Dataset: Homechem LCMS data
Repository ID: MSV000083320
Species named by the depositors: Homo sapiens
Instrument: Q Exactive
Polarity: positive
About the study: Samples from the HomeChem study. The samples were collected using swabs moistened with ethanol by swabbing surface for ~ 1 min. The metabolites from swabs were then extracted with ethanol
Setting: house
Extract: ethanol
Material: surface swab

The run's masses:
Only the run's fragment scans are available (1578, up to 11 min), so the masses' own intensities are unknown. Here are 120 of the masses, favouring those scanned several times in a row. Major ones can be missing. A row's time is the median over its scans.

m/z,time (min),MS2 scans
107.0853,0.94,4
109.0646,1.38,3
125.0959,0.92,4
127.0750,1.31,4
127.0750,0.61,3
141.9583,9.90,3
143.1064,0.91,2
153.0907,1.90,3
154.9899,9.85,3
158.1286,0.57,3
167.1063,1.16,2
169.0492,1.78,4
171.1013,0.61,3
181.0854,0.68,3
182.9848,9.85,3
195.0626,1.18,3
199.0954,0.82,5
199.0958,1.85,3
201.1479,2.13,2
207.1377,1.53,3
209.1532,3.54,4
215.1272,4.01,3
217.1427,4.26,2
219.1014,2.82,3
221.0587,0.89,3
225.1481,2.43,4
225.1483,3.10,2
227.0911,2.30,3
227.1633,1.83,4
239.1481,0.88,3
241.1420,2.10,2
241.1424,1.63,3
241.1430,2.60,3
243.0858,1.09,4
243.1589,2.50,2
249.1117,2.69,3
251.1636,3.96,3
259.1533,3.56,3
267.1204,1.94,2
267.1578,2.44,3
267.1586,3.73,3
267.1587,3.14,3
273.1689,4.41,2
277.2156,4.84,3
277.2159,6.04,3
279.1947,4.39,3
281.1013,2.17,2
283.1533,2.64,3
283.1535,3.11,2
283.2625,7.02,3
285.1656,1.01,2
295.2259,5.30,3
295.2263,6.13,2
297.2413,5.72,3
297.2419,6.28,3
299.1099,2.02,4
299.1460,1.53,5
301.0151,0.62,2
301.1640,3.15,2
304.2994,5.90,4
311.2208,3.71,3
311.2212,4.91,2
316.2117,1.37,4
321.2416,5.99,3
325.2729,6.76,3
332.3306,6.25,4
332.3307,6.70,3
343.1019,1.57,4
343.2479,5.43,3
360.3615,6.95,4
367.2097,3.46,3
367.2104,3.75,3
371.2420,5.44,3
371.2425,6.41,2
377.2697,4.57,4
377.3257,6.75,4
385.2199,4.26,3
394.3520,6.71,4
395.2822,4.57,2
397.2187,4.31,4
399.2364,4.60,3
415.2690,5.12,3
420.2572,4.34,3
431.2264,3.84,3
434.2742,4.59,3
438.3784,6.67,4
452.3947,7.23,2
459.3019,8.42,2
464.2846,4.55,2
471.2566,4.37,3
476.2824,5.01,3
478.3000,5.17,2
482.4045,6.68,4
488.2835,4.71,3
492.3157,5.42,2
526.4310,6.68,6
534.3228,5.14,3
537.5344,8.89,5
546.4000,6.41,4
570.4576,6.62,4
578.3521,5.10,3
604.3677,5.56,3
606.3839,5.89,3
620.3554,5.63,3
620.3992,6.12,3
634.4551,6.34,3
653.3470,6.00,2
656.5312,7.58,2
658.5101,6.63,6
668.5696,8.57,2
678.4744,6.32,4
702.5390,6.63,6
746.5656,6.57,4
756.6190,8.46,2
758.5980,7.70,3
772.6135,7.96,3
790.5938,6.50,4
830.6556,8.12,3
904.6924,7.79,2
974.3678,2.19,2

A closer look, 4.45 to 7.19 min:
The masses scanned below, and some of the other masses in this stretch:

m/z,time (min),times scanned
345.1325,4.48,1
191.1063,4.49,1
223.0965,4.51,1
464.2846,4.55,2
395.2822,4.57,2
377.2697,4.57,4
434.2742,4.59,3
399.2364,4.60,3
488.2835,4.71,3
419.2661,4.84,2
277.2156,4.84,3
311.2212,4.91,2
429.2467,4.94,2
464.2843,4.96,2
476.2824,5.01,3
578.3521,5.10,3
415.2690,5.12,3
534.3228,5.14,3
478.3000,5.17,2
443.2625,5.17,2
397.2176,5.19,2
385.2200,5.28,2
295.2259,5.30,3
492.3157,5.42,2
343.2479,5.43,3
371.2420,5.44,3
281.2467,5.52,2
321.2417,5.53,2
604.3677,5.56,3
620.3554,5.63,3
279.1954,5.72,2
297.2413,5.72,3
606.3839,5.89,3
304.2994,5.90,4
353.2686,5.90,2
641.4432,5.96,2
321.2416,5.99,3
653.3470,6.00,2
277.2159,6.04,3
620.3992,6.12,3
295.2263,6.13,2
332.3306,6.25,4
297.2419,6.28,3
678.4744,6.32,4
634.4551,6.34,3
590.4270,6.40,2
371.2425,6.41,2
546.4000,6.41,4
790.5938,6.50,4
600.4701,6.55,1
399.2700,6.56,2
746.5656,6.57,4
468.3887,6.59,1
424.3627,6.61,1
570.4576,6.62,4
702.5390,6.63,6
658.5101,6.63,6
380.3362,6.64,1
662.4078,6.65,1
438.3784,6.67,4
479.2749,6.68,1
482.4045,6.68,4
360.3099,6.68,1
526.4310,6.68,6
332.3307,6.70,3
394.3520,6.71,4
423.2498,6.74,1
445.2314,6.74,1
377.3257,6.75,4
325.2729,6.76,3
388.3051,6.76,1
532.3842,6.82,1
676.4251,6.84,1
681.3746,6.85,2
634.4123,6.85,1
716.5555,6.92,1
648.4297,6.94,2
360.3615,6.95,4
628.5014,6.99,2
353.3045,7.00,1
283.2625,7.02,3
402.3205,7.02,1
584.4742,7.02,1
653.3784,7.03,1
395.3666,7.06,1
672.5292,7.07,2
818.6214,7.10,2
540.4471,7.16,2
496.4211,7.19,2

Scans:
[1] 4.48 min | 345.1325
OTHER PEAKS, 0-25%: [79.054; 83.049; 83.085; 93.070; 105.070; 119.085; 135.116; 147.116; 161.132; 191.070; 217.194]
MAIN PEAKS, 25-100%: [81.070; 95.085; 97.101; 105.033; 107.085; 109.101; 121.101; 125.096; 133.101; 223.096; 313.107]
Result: Tentative composition C19H21O6+.
Peaks: 79.054 C6H7+; 81.070 C6H9+; 83.049 C5H7O+; 83.085 C6H11+; 93.070 C7H9+; 95.085 C7H11+; 97.101 C7H13+; 105.033 C7H5O+; 105.070 C8H9+; 107.085 C8H11+; 109.101 C8H13+; 119.085 C9H11+; 133.101 C10H13+; 135.116 C10H15+; 147.116 C11H15+; 161.132 C12H17+; 191.070 C11H11O3+; 223.096 C12H15O4+; 313.107 C18H17O5+

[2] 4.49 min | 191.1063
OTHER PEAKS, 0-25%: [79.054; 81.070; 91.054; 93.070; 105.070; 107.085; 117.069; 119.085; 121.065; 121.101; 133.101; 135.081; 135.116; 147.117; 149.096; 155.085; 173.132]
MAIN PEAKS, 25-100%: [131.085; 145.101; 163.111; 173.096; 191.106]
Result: The ion is C12H15O2+.
Peaks: 79.054 C6H7+; 81.070 C6H9+; 91.054 C7H7+; 93.070 C7H9+; 105.070 C8H9+; 107.085 C8H11+; 117.069 C9H9+; 119.085 C9H11+; 121.065 C8H9O+; 131.085 C10H11+; 133.101 C10H13+; 135.116 C10H15+; 145.101 C11H13+; 147.117 C11H15+; 149.096 C10H13O+; 155.085 C12H11+; 163.111 C11H15O+; 173.096 C12H13O+; 191.106 C12H15O2+ (precursor)

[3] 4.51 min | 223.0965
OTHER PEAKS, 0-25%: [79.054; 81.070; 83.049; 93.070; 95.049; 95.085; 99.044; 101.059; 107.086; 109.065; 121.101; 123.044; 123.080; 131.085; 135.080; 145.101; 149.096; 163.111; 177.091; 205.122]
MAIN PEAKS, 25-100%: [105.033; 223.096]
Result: The ion is C12H15O4+. Likely class: Benzene and substituted derivatives.
Peaks: 79.054 C6H7+; 83.049 C5H7O+; 95.049 C6H7O+; 99.044 C5H7O2+; 105.033 C7H5O+; 107.086 C8H11+; 109.065 C7H9O+; 123.044 C7H7O2+; 223.096 C12H15O4+ (precursor)

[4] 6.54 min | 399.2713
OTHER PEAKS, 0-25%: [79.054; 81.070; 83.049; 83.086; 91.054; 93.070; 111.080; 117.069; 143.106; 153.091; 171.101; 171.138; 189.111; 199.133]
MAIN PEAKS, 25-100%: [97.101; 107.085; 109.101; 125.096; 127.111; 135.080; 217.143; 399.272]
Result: Tentative composition C22H39O6+. This scan alone may not settle the call.
Peaks: 79.054 C6H7+; 81.070 C6H9+; 83.086 C6H11+; 93.070 C7H9+; 97.101 C7H13+; 107.085 C8H11+; 109.101 C8H13+; 111.080 C7H11O+; 117.069 C9H9+; 127.111 C8H15O+; 143.106 C8H15O2+; 153.091 C9H13O2+; 171.101 C9H15O3+; 171.138 C10H19O2+; 217.143 C11H21O4+; 399.272 C22H39O6+ (precursor)

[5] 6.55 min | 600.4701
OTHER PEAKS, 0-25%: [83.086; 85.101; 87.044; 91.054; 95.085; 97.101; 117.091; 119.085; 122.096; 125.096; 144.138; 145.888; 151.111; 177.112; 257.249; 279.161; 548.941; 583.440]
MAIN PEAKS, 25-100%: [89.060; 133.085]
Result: Ion C30H66NO10+, likely [M+NH4]+ of C30H62O10; structure open. This scan alone may not settle the call.
Chance of each structure for C30H62O10 [M+NH4]+: CCCCCCCCCCOCC(C)OCC(C)OCCOCCOCCOCCOCCOCCOCCO: 0.37; something else: 0.63
Peaks: 85.101 C6H13+; 87.044 C4H7O2+; 89.060 C4H9O2+; 97.101 C7H13+; 119.085 C9H11+; 133.085 C6H13O3+; 177.112 C8H17O4+; 583.440 C30H63O10+

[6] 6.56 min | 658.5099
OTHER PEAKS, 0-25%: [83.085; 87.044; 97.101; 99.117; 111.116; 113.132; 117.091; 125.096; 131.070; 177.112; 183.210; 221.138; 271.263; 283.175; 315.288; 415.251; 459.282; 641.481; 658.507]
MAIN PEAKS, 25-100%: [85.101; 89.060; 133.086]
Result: Tentatively C13-Alcohol-10-ethoxylate, CCCCCCCCCCCCCOCCOCCOCCOCCOCCOCCOCCOCCOCCOCCO or a related isomer (C33H68O11, [M+NH4]+). Likely class: Organooxygen compounds.
Chance of each structure for C33H68O11 [M+NH4]+: C13-Alcohol-10-ethoxylate, CCCCCCCCCCCCCOCCOCCOCCOCCOCCOCCOCCOCCOCCOCCO: 0.41; CC(C)CCCCCCCCCCOCCOCCOCCOCCOCCOCCOCCOCCOCCOCCO: 0.05; something else: 0.54
Peaks: 85.101 C6H13+; 87.044 C4H7O2+; 89.060 C4H9O2+; 117.091 C6H13O2+; 133.086 C6H13O3+; 177.112 C8H17O4+; 641.481 C33H69O11+; 658.507 C33H72NO11+ (precursor)

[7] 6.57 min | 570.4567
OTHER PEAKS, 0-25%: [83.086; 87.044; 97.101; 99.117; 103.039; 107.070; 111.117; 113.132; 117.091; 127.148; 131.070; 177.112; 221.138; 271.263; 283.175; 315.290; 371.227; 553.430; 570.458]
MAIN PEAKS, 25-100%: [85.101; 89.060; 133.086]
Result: Ion C29H64NO9+, likely [M+NH4]+ of C29H60O9; structure open. Likely class: Organooxygen compounds.
Chance of each structure for C29H60O9 [M+NH4]+: CCCCCCCCCCCCCOCCOCCOCCOCCOCCOCCOCCOCCO: 0.24; CCCCCCCCCCCCOCCOCCOCCOCCOCCOCCOCCOCCOC: 0.04; CC(C)CCCCCCCCCCOCCOCCOCCOCCOCCOCCOCCOCCO: 0.03; something else: 0.69
Peaks: 85.101 C6H13+; 87.044 C4H7O2+; 89.060 C4H9O2+; 117.091 C6H13O2+; 133.086 C6H13O3+; 177.112 C8H17O4+; 371.227 C16H35O9+; 553.430 C29H61O9+; 570.458 C29H64NO9+ (precursor)

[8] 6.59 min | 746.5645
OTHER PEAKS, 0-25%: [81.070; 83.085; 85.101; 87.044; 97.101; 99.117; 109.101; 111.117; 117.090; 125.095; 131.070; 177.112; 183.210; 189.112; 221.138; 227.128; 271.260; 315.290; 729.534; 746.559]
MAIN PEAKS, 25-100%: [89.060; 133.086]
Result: Tentatively CCCCCCCCCCCCCOCCOCCOCCOCCOCCOCCOCCOCCOCCOCCOCCOCCO or a related isomer (C37H76O13, [M+NH4]+).
Chance of each structure for C37H76O13 [M+NH4]+: CCCCCCCCCCCCCOCCOCCOCCOCCOCCOCCOCCOCCOCCOCCOCCOCCO: 0.37; CC(C)CCCCCCCCCCOCCOCCOCCOCCOCCOCCOCCOCCOCCOCCOCCOCCO: 0.04; something else: 0.59
Peaks: 85.101 C6H13+; 87.044 C4H7O2+; 89.060 C4H9O2+; 97.101 C7H13+; 117.090 C6H13O2+; 133.086 C6H13O3+; 177.112 C8H17O4+; 746.559 C37H80NO13+ (precursor)

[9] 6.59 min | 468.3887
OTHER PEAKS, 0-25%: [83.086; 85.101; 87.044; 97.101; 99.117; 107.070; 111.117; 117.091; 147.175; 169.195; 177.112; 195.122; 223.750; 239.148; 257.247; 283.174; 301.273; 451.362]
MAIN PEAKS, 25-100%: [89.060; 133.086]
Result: Ion C24H54NO7+, likely [M+NH4]+ of C24H50O7; structure open. Likely class: Organooxygen compounds.
Chance of each structure for C24H50O7 [M+NH4]+: Hexaethylene glycol monododecyl ether, CCCCCCCCCCCCOCCOCCOCCOCCOCCOCCO: 0.38; CCCCCCCCCCC(C)OCCOCCOCCOCCOCCOCCO (in silico): 0.05; something else: 0.57
Peaks: 85.101 C6H13+; 97.101 C7H13+; 257.247 C16H33O2+; 283.174 C12H27O7+; 451.362 C24H51O7+

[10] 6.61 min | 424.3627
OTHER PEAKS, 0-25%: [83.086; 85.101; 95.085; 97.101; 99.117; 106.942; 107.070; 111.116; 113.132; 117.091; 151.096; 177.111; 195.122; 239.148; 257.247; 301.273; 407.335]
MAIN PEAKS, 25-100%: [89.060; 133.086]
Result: Likely Laureth-5, CCCCCCCCCCCCOCCOCCOCCOCCOCCO or a close isomer (C22H46O6, [M+NH4]+). Likely class: Organooxygen compounds.
Peaks: 85.101 C6H13+; 239.148 C10H23O6+; 407.335 C22H47O6+

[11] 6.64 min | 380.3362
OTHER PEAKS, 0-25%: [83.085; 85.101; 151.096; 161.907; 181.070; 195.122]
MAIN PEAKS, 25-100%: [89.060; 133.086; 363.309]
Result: Likely 3,6,9,12-Tetraoxatetracosan-1-ol, CCCCCCCCCCCCOCCOCCOCCOCCO or a close isomer (C20H42O5, [M+NH4]+). Likely class: Organooxygen compounds.
Peaks: 85.101 C6H13+; 151.096 C6H15O4+; 195.122 C8H19O5+; 363.309 C20H43O5+

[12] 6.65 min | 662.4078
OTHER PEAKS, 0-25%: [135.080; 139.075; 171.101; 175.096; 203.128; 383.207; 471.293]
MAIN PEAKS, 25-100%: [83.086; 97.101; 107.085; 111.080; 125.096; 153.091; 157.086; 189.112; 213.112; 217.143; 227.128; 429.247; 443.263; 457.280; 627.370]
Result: Precursor loses H2O + NH3 to 627.370. Small ions: 111.080 C7H11O+, 107.085 C8H11+, 97.101 C7H13+, 83.086 C6H11+. Formula candidates: C33H60NO12+, score 0.20.

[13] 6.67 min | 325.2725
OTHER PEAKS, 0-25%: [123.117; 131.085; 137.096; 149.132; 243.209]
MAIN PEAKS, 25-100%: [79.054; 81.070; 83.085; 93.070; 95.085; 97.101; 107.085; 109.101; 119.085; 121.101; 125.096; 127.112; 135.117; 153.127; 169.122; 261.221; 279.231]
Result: Ion C20H37O3+, likely [M+H]+ of C20H36O3; structure open. Likely class: Fatty Acyls.
Peaks: 79.054 C6H7+; 81.070 C6H9+; 83.085 C6H11+; 93.070 C7H9+; 95.085 C7H11+; 97.101 C7H13+; 107.085 C8H11+; 109.101 C8H13+; 119.085 C9H11+; 123.117 C9H15+; 127.112 C8H15O+; 131.085 C10H11+; 135.117 C10H15+; 137.096 C9H13O+; 149.132 C11H17+; 153.127 C10H17O+; 169.122 C10H17O2+; 243.209 C18H27+; 261.221 C18H29O+; 279.231 C18H31O2+

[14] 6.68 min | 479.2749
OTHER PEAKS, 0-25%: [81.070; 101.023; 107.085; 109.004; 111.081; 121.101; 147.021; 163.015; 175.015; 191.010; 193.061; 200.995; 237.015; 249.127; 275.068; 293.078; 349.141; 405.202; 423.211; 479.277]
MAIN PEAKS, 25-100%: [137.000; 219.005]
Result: Formula candidates: C23H44O8P+, score 0.49.

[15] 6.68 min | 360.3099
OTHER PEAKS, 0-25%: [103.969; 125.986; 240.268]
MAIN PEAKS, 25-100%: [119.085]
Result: Tentative composition C20H42NO4+. This ion alone may not settle the call.
Peaks: 119.085 C9H11+; 240.268 C16H34N+

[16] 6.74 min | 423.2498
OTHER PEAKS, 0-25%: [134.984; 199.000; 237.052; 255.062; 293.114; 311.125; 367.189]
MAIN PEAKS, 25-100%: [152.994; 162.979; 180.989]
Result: Tentatively dibutyl 2-dibutoxyphosphorylbutanedioate, CCCCOC(=O)CC(C(=O)OCCCC)P(=O)(OCCCC)OCCCC (C20H39O7P, [M+H]+). Likely class: Organic phosphonic acids and derivatives.
Chance of each structure for C20H39O7P [M+H]+: dibutyl 2-dibutoxyphosphorylbutanedioate, CCCCOC(=O)CC(C(=O)OCCCC)P(=O)(OCCCC)OCCCC: 0.63; something else: 0.37
Peaks: 134.984 C3H4O4P+; 152.994 C3H6O5P+; 162.979 C4H4O5P+; 180.989 C4H6O6P+; 199.000 C4H8O7P+; 237.052 C8H14O6P+

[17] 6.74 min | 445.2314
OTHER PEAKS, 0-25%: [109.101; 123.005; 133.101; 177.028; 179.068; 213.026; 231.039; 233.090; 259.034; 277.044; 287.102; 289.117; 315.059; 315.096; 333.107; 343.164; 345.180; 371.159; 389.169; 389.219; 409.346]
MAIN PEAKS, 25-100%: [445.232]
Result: Comes out with scan 16, and the two masses fit one molecule, C20H39O7P, as [M+H]+ there and [M+Na]+ here. Tentatively dibutyl 2-dibutoxyphosphorylbutanedioate, CCCCOC(=O)CC(C(=O)OCCCC)P(=O)(OCCCC)OCCCC (C20H39O7P, [M+Na]+). Likely class: Organic phosphonic acids and derivatives.
Chance of each structure for C20H39O7P [M+Na]+: dibutyl 2-dibutoxyphosphorylbutanedioate, CCCCOC(=O)CC(C(=O)OCCCC)P(=O)(OCCCC)OCCCC: 0.54; CC(C)COC(=O)CC(C(=O)OCC(C)C)P(=O)(OCC(C)C)OCC(C)C (in silico): 0.06; something else: 0.40
Peaks: 109.101 C8H13+; 177.028 C4H11NaO4P+; 179.068 C8H12NaO3+; 231.039 C7H13NaO5P+; 259.034 C8H13NaO6P+; 277.044 C8H15NaO7P+; 287.102 C11H21NaO5P+; 315.096 C12H21NaO6P+; 333.107 C12H23NaO7P+; 343.164 C15H29NaO5P+; 345.180 C15H31NaO5P+; 371.159 C16H29NaO6P+; 389.169 C16H31NaO7P+; 445.232 C20H39NaO7P+ (precursor)

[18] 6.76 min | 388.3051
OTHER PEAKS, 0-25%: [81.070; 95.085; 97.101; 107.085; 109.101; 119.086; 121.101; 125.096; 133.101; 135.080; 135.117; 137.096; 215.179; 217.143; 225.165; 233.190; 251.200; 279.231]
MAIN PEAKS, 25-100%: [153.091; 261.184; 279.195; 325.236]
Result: Ion C21H42NO5+, likely [M+NH4]+ of C21H38O5; structure open.
Chance of each structure for C21H38O5 [M+NH4]+: diethyl 9-oxoheptadecanedioate, CCOC(=O)CCCCCCCC(=O)CCCCCCCC(=O)OCC: 0.45; diethyl 3-methyl-5-oxohexadecanedioate, CCOC(=O)CCCCCCCCCCC(=O)CC(C)CC(=O)OCC: 0.03; something else: 0.52
Peaks: 81.070 C6H9+; 95.085 C7H11+; 97.101 C7H13+; 107.085 C8H11+; 109.101 C8H13+; 119.086 C9H11+; 133.101 C10H13+; 135.117 C10H15+; 137.096 C9H13O+; 153.091 C9H13O2+; 217.143 C11H21O4+; 279.231 C18H31O2+; 325.236 C19H33O4+

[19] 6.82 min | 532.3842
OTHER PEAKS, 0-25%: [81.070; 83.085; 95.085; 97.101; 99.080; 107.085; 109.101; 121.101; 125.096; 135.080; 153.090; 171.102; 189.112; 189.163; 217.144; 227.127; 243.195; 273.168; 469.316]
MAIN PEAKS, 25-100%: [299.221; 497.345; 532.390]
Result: Precursor loses H2O + NH3 to 497.345. Formula candidates: C28H54NO8+, score 0.78. Assuming C28H54NO8+: assigned product ions: 497.345 C28H49O7+, 469.316 C26H45O7+, 299.221 C17H31O4+, 273.168 C14H25O5+, 243.195 C14H27O3+, 227.127 C12H19O4+, 217.144 C11H21O4+, 189.163 C14H21+, 189.112 C9H17O4+, 171.102 C9H15O3+, 153.090 C9H13O2+, 109.101 C8H13+, 107.085 C8H11+, 99.080 C6H11O+, 97.101 C7H13+, 95.085 C7H11+, 83.085 C6H11+, 81.070 C6H9+.

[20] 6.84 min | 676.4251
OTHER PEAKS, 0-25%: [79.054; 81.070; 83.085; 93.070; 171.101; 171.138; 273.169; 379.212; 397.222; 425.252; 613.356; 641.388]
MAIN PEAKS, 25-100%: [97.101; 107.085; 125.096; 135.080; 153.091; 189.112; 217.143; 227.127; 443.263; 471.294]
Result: Ion C34H62NO12+, likely [M+NH4]+ of C34H58O12; structure open.
Peaks: 79.054 C6H7+; 81.070 C6H9+; 83.085 C6H11+; 93.070 C7H9+; 97.101 C7H13+; 107.085 C8H11+; 153.091 C9H13O2+; 171.101 C9H15O3+; 171.138 C10H19O2+; 189.112 C9H17O4+; 217.143 C11H21O4+; 227.127 C12H19O4+; 273.169 C14H25O5+; 397.222 C21H33O7+; 425.252 C23H37O7+; 443.263 C23H39O8+; 471.294 C25H43O8+; 613.356 C32H53O11+; 641.388 C34H57O11+

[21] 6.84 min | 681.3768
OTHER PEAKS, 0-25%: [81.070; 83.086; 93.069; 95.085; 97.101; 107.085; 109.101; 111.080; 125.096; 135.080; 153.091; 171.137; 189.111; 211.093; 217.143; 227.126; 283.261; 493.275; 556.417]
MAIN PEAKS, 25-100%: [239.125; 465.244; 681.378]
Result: Tentative composition C34H58NaO12+. This ion alone may not settle the call.
Peaks: 81.070 C6H9+; 83.086 C6H11+; 93.069 C7H9+; 95.085 C7H11+; 97.101 C7H13+; 107.085 C8H11+; 109.101 C8H13+; 111.080 C7H11O+; 153.091 C9H13O2+; 171.137 C10H19O2+; 189.111 C9H17O4+; 211.093 C9H16NaO4+; 217.143 C11H21O4+; 227.126 C12H19O4+; 239.125 C11H20NaO4+; 465.244 C23H38NaO8+; 493.275 C25H42NaO8+; 681.378 C34H58NaO12+ (precursor)

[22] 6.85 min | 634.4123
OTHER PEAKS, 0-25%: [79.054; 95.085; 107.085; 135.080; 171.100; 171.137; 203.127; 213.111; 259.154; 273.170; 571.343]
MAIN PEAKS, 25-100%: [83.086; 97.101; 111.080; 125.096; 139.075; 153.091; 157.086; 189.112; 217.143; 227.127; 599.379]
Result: Ion C32H60NO11+, likely [M+NH4]+ of C32H56O11; structure open.
Peaks: 79.054 C6H7+; 83.086 C6H11+; 95.085 C7H11+; 97.101 C7H13+; 107.085 C8H11+; 111.080 C7H11O+; 139.075 C8H11O2+; 153.091 C9H13O2+; 157.086 C8H13O3+; 171.100 C9H15O3+; 171.137 C10H19O2+; 189.112 C9H17O4+; 203.127 C10H19O4+; 213.111 C11H17O4+; 217.143 C11H21O4+; 227.127 C12H19O4+; 259.154 C13H23O5+; 273.170 C14H25O5+; 599.379 C32H55O10+

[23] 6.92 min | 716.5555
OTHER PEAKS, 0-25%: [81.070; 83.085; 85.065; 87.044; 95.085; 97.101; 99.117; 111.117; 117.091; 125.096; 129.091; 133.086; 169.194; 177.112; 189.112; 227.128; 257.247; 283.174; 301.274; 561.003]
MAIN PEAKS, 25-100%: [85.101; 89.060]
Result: Small ions: 117.091 C6H13O2+, 111.117 C8H15+, 99.117 C7H15+, 97.101 C7H13+, 89.060 C4H9O2+, 87.044 C4H7O2+, 85.101 C6H13+.

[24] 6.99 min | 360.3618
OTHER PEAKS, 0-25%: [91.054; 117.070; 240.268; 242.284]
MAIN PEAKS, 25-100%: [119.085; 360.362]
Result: Tentatively (4-ethylphenyl)methyl-dimethyl-tetradecylazanium, CCCCCCCCCCCCCC[N+](C)(C)Cc1ccc(CC)cc1 or a related isomer (C25H46N, [M]+). Likely class: Benzene and substituted derivatives.
Peaks: 91.054 C7H7+; 119.085 C9H11+; 240.268 C16H34N+; 360.362 C25H46N+ (precursor)

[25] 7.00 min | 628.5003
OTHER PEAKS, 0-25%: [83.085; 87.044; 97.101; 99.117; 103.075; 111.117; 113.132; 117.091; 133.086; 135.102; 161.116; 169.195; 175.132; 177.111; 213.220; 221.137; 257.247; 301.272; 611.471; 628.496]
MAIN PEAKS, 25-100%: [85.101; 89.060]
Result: Tentatively CCCCCCCCCCCCCCOCCOCCOCCOCCOCCOCCOCCOCCOCCO or a related isomer (C32H66O10, [M+NH4]+). Likely class: Organooxygen compounds.
Peaks: 83.085 C6H11+; 85.101 C6H13+; 87.044 C4H7O2+; 89.060 C4H9O2+; 97.101 C7H13+; 99.117 C7H15+; 111.117 C8H15+; 117.091 C6H13O2+; 133.086 C6H13O3+; 169.195 C12H25+; 177.111 C8H17O4+; 213.220 C14H29O+; 257.247 C16H33O2+; 301.272 C18H37O3+; 628.496 C32H70NO10+ (precursor)

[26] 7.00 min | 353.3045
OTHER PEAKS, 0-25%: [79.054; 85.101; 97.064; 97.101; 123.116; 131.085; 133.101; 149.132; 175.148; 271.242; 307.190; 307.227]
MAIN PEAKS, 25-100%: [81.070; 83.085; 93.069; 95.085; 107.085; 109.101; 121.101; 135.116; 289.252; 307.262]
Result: Tentatively the lipid FA 20:2;O ethyl ester (C22H40O3, [M+H]+).
Peaks: 79.054 C6H7+; 81.070 C6H9+; 83.085 C6H11+; 85.101 C6H13+; 93.069 C7H9+; 95.085 C7H11+; 97.064 C6H9O+; 97.101 C7H13+; 107.085 C8H11+; 109.101 C8H13+; 123.116 C9H15+; 131.085 C10H11+; 133.101 C10H13+; 135.116 C10H15+; 149.132 C11H17+; 175.148 C13H19+; 271.242 C20H31+; 289.252 C20H33O+; 307.262 C20H35O2+

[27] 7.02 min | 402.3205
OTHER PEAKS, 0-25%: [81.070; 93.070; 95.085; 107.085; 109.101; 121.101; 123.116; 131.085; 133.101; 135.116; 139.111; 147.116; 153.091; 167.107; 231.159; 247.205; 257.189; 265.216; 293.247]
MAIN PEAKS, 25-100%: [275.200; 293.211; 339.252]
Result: Ion C22H44NO5+, likely [M+NH4]+ of C22H40O5; structure open.
Peaks: 81.070 C6H9+; 93.070 C7H9+; 95.085 C7H11+; 107.085 C8H11+; 109.101 C8H13+; 123.116 C9H15+; 131.085 C10H11+; 133.101 C10H13+; 135.116 C10H15+; 139.111 C9H15O+; 147.116 C11H15+; 153.091 C9H13O2+; 167.107 C10H15O2+; 231.159 C12H23O4+; 293.247 C19H33O2+; 339.252 C20H35O4+

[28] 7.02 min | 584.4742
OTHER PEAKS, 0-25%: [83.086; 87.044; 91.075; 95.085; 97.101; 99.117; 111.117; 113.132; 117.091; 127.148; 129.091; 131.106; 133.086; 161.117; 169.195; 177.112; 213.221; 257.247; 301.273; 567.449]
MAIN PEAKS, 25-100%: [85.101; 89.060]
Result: Tentatively CCCCCCCCOCCOCCOCCOCCOCCOCCOCCOCCOCCCCCC or a related isomer (C30H62O9, [M+NH4]+). Likely class: Organooxygen compounds.
Peaks: 85.101 C6H13+; 87.044 C4H7O2+; 89.060 C4H9O2+; 97.101 C7H13+; 99.117 C7H15+; 111.117 C8H15+; 117.091 C6H13O2+; 131.106 C7H15O2+; 133.086 C6H13O3+; 177.112 C8H17O4+; 213.221 C14H29O+; 257.247 C16H33O2+; 301.273 C18H37O3+

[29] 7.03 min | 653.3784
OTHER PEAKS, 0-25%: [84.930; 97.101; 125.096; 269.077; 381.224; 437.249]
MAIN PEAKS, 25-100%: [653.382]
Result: Small ions: 97.101 C7H13+.

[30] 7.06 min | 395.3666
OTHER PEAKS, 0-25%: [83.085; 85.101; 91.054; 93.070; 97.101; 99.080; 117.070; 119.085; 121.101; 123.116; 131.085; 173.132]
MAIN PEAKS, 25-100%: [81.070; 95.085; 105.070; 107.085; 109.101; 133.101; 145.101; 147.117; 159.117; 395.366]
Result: Ion C29H47+, likely [M+H-2H2O]+ of C29H50O2; structure open. Likely class: Steroids and steroid derivatives.
Peaks: 81.070 C6H9+; 83.085 C6H11+; 85.101 C6H13+; 91.054 C7H7+; 93.070 C7H9+; 95.085 C7H11+; 97.101 C7H13+; 105.070 C8H9+; 107.085 C8H11+; 109.101 C8H13+; 117.070 C9H9+; 119.085 C9H11+; 123.116 C9H15+; 131.085 C10H11+; 133.101 C10H13+; 145.101 C11H13+; 147.117 C11H15+; 159.117 C12H15+; 173.132 C13H17+; 395.366 C29H47+ (precursor)

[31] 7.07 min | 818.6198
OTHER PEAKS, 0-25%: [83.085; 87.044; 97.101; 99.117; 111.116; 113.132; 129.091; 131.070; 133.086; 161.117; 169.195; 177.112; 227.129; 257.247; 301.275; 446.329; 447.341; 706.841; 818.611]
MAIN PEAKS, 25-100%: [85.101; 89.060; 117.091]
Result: Ion C41H88NO14+, likely [M+NH4]+ of C41H84O14; structure open.
Chance of each structure for C41H84O14 [M+NH4]+: CCCCCCCCCCCCCCCOCCOCCOCCOCCOCCOCCOCCOCCOCCOCCOCCOCCOCCO: 0.50; something else: 0.50
Peaks: 83.085 C6H11+; 85.101 C6H13+; 87.044 C4H7O2+; 89.060 C4H9O2+; 97.101 C7H13+; 99.117 C7H15+; 117.091 C6H13O2+; 133.086 C6H13O3+; 177.112 C8H17O4+; 257.247 C16H33O2+; 301.275 C18H37O3+; 818.611 C41H88NO14+ (precursor)

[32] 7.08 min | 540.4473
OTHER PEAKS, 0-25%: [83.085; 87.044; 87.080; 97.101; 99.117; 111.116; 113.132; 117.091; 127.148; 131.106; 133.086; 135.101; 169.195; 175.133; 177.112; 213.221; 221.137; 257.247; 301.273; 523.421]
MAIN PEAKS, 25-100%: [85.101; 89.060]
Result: Tentatively CCCCCCCCCCCCCCOCCOCCOCCOCCOCCOCCOCCO or a related isomer (C28H58O8, [M+NH4]+). Likely class: Organooxygen compounds.
Chance of each structure for C28H58O8 [M+NH4]+: CCCCCCCCCCCCCCOCCOCCOCCOCCOCCOCCOCCO: 0.16; CCCCCCCCCCCCOCC(C)OCC(C)OCCOCCOCCOCCOCCO: 0.06; something else: 0.78
Peaks: 83.085 C6H11+; 85.101 C6H13+; 87.044 C4H7O2+; 87.080 C5H11O+; 97.101 C7H13+; 99.117 C7H15+; 111.116 C8H15+; 113.132 C8H17+; 117.091 C6H13O2+; 131.106 C7H15O2+; 169.195 C12H25+; 213.221 C14H29O+; 257.247 C16H33O2+; 523.421 C28H59O8+

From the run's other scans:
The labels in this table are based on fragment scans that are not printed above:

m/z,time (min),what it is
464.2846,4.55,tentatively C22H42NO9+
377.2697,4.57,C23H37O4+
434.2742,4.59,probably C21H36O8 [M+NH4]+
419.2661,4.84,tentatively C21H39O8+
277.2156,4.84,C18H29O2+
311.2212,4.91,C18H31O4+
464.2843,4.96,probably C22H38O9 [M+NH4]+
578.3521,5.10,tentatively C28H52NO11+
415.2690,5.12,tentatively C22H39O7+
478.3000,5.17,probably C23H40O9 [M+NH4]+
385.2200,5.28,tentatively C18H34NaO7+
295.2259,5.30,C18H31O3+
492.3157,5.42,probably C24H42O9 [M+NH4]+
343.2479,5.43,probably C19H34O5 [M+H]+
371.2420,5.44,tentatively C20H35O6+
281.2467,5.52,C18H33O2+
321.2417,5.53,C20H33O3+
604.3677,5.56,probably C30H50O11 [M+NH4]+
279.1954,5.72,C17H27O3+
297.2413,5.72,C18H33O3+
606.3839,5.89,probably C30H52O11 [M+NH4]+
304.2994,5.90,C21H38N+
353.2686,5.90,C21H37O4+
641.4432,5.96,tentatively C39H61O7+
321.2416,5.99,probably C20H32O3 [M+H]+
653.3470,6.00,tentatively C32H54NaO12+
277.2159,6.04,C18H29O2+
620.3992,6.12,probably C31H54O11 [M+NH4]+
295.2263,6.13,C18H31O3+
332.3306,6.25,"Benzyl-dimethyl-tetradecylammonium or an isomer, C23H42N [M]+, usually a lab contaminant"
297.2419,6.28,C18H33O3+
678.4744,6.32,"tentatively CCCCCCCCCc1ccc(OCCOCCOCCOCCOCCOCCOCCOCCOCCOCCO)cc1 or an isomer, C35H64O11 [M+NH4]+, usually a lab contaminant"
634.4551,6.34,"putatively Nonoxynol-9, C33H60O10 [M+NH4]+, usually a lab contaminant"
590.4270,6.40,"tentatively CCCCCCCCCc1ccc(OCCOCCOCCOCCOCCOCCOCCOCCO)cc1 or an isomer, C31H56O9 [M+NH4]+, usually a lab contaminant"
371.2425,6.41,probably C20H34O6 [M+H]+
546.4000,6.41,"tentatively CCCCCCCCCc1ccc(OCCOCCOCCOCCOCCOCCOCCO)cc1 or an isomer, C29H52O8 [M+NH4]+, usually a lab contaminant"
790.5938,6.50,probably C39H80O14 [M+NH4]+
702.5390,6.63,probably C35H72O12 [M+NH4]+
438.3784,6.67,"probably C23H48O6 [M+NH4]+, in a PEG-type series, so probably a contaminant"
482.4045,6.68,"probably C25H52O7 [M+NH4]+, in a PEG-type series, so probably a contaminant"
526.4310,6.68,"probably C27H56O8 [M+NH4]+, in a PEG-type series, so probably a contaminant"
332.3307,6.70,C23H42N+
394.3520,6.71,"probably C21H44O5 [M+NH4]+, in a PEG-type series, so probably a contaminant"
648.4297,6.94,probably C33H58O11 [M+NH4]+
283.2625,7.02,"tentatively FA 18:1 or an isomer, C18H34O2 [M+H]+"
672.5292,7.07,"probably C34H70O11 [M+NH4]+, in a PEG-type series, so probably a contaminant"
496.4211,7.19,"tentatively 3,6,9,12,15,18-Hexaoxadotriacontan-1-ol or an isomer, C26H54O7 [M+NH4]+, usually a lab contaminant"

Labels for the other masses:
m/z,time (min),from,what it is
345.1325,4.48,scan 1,tentatively C19H21O6+
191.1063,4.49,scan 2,C12H15O2+
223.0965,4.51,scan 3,C12H15O4+
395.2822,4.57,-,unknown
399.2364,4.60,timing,probably [M+H-H2O]+ of the molecule that gives 434.2742 (C21H36O8)
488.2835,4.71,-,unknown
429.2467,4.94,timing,probably [M+H-H2O]+ of the molecule that gives 464.2843 (C22H38O9)
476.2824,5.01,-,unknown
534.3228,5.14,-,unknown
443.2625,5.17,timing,probably [M+H-H2O]+ of the molecule that gives 478.3000 (C23H40O9)
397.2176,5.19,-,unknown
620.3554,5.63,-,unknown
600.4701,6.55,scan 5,probably C30H62O10 [M+NH4]+
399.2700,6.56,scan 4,tentatively C22H39O6+
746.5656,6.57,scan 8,"tentatively CCCCCCCCCCCCCOCCOCCOCCOCCOCCOCCOCCOCCOCCOCCOCCOCCO or an isomer, C37H76O13 [M+NH4]+, usually a lab contaminant"
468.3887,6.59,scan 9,probably C24H50O7 [M+NH4]+
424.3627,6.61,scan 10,"likely Laureth-5 or an isomer, C22H46O6 [M+NH4]+, usually a lab contaminant"
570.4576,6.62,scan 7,"probably C29H60O9 [M+NH4]+, in a PEG-type series, so probably a contaminant"
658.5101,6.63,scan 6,"tentatively C13-Alcohol-10-ethoxylate or an isomer, C33H68O11 [M+NH4]+, usually a lab contaminant"
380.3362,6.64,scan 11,"likely 3,6,9,12-Tetraoxatetracosan-1-ol or an isomer, C20H42O5 [M+NH4]+, usually a lab contaminant"
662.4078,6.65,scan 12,unknown
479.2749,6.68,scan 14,unknown
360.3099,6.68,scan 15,tentatively C20H42NO4+
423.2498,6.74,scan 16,"tentatively dibutyl 2-dibutoxyphosphorylbutanedioate, C20H39O7P [M+H]+, usually a lab contaminant"
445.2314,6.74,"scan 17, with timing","probably [M+Na]+ of the molecule that gives 423.2498 (tentatively dibutyl 2-dibutoxyphosphorylbutanedioate), usually a lab contaminant"
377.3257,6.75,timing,"probably [M+H]+ of the molecule that gives 394.3520 (C21H44O5), in a PEG-type series, so probably a contaminant"
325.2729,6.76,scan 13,probably C20H36O3 [M+H]+
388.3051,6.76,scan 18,probably C21H38O5 [M+NH4]+
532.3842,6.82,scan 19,unknown
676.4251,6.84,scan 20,probably C34H58O12 [M+NH4]+
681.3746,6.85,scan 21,tentatively C34H58NaO12+
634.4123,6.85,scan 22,probably C32H56O11 [M+NH4]+
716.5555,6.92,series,"likely a PEG-type polymer or detergent, one of a series with steps of C2H4O"
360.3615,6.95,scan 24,"tentatively (4-ethylphenyl)methyl-dimethyl-tetradecylazanium or an isomer, C25H46N [M]+, usually a lab contaminant"
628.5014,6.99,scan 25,"tentatively CCCCCCCCCCCCCCOCCOCCOCCOCCOCCOCCOCCOCCOCCO or an isomer, C32H66O10 [M+NH4]+, usually a lab contaminant"
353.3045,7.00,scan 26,"tentatively FA 20:2;O ethyl ester, C22H40O3 [M+H]+"
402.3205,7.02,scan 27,probably C22H40O5 [M+NH4]+
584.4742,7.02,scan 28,"tentatively CCCCCCCCOCCOCCOCCOCCOCCOCCOCCOCCOCCCCCC or an isomer, C30H62O9 [M+NH4]+, usually a lab contaminant"
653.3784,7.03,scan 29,unknown
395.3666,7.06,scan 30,probably C29H50O2 [M+H-2H2O]+
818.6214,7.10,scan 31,"probably C41H84O14 [M+NH4]+, in a PEG-type series, so probably a contaminant"
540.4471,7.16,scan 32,"tentatively CCCCCCCCCCCCCCOCCOCCOCCOCCOCCOCCOCCO or an isomer, C28H58O8 [M+NH4]+, usually a lab contaminant"

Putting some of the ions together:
- At 4.59 min, 2 masses probably come from one molecule, C21H36O8: 434.2742 [M+NH4]+ and 399.2364 [M+H-H2O]+.
- At 4.96 min, 2 masses probably come from one molecule, C22H38O9: 464.2843 [M+NH4]+ and 429.2467 [M+H-H2O]+.
- At 5.17 min, 2 masses probably come from one molecule, C23H40O9: 478.3000 [M+NH4]+ and 443.2625 [M+H-H2O]+.
- At 6.71 min, 2 masses probably come from one molecule, C21H44O5, in a PEG-type series, so probably a contaminant: 394.3520 [M+NH4]+ and 377.3257 [M+H]+.
- At 6.74 min, 2 masses probably come from one molecule, tentatively dibutyl 2-dibutoxyphosphorylbutanedioate (C20H39O7P), usually a lab contaminant: 423.2498 [M+H]+ and 445.2314 [M+Na]+.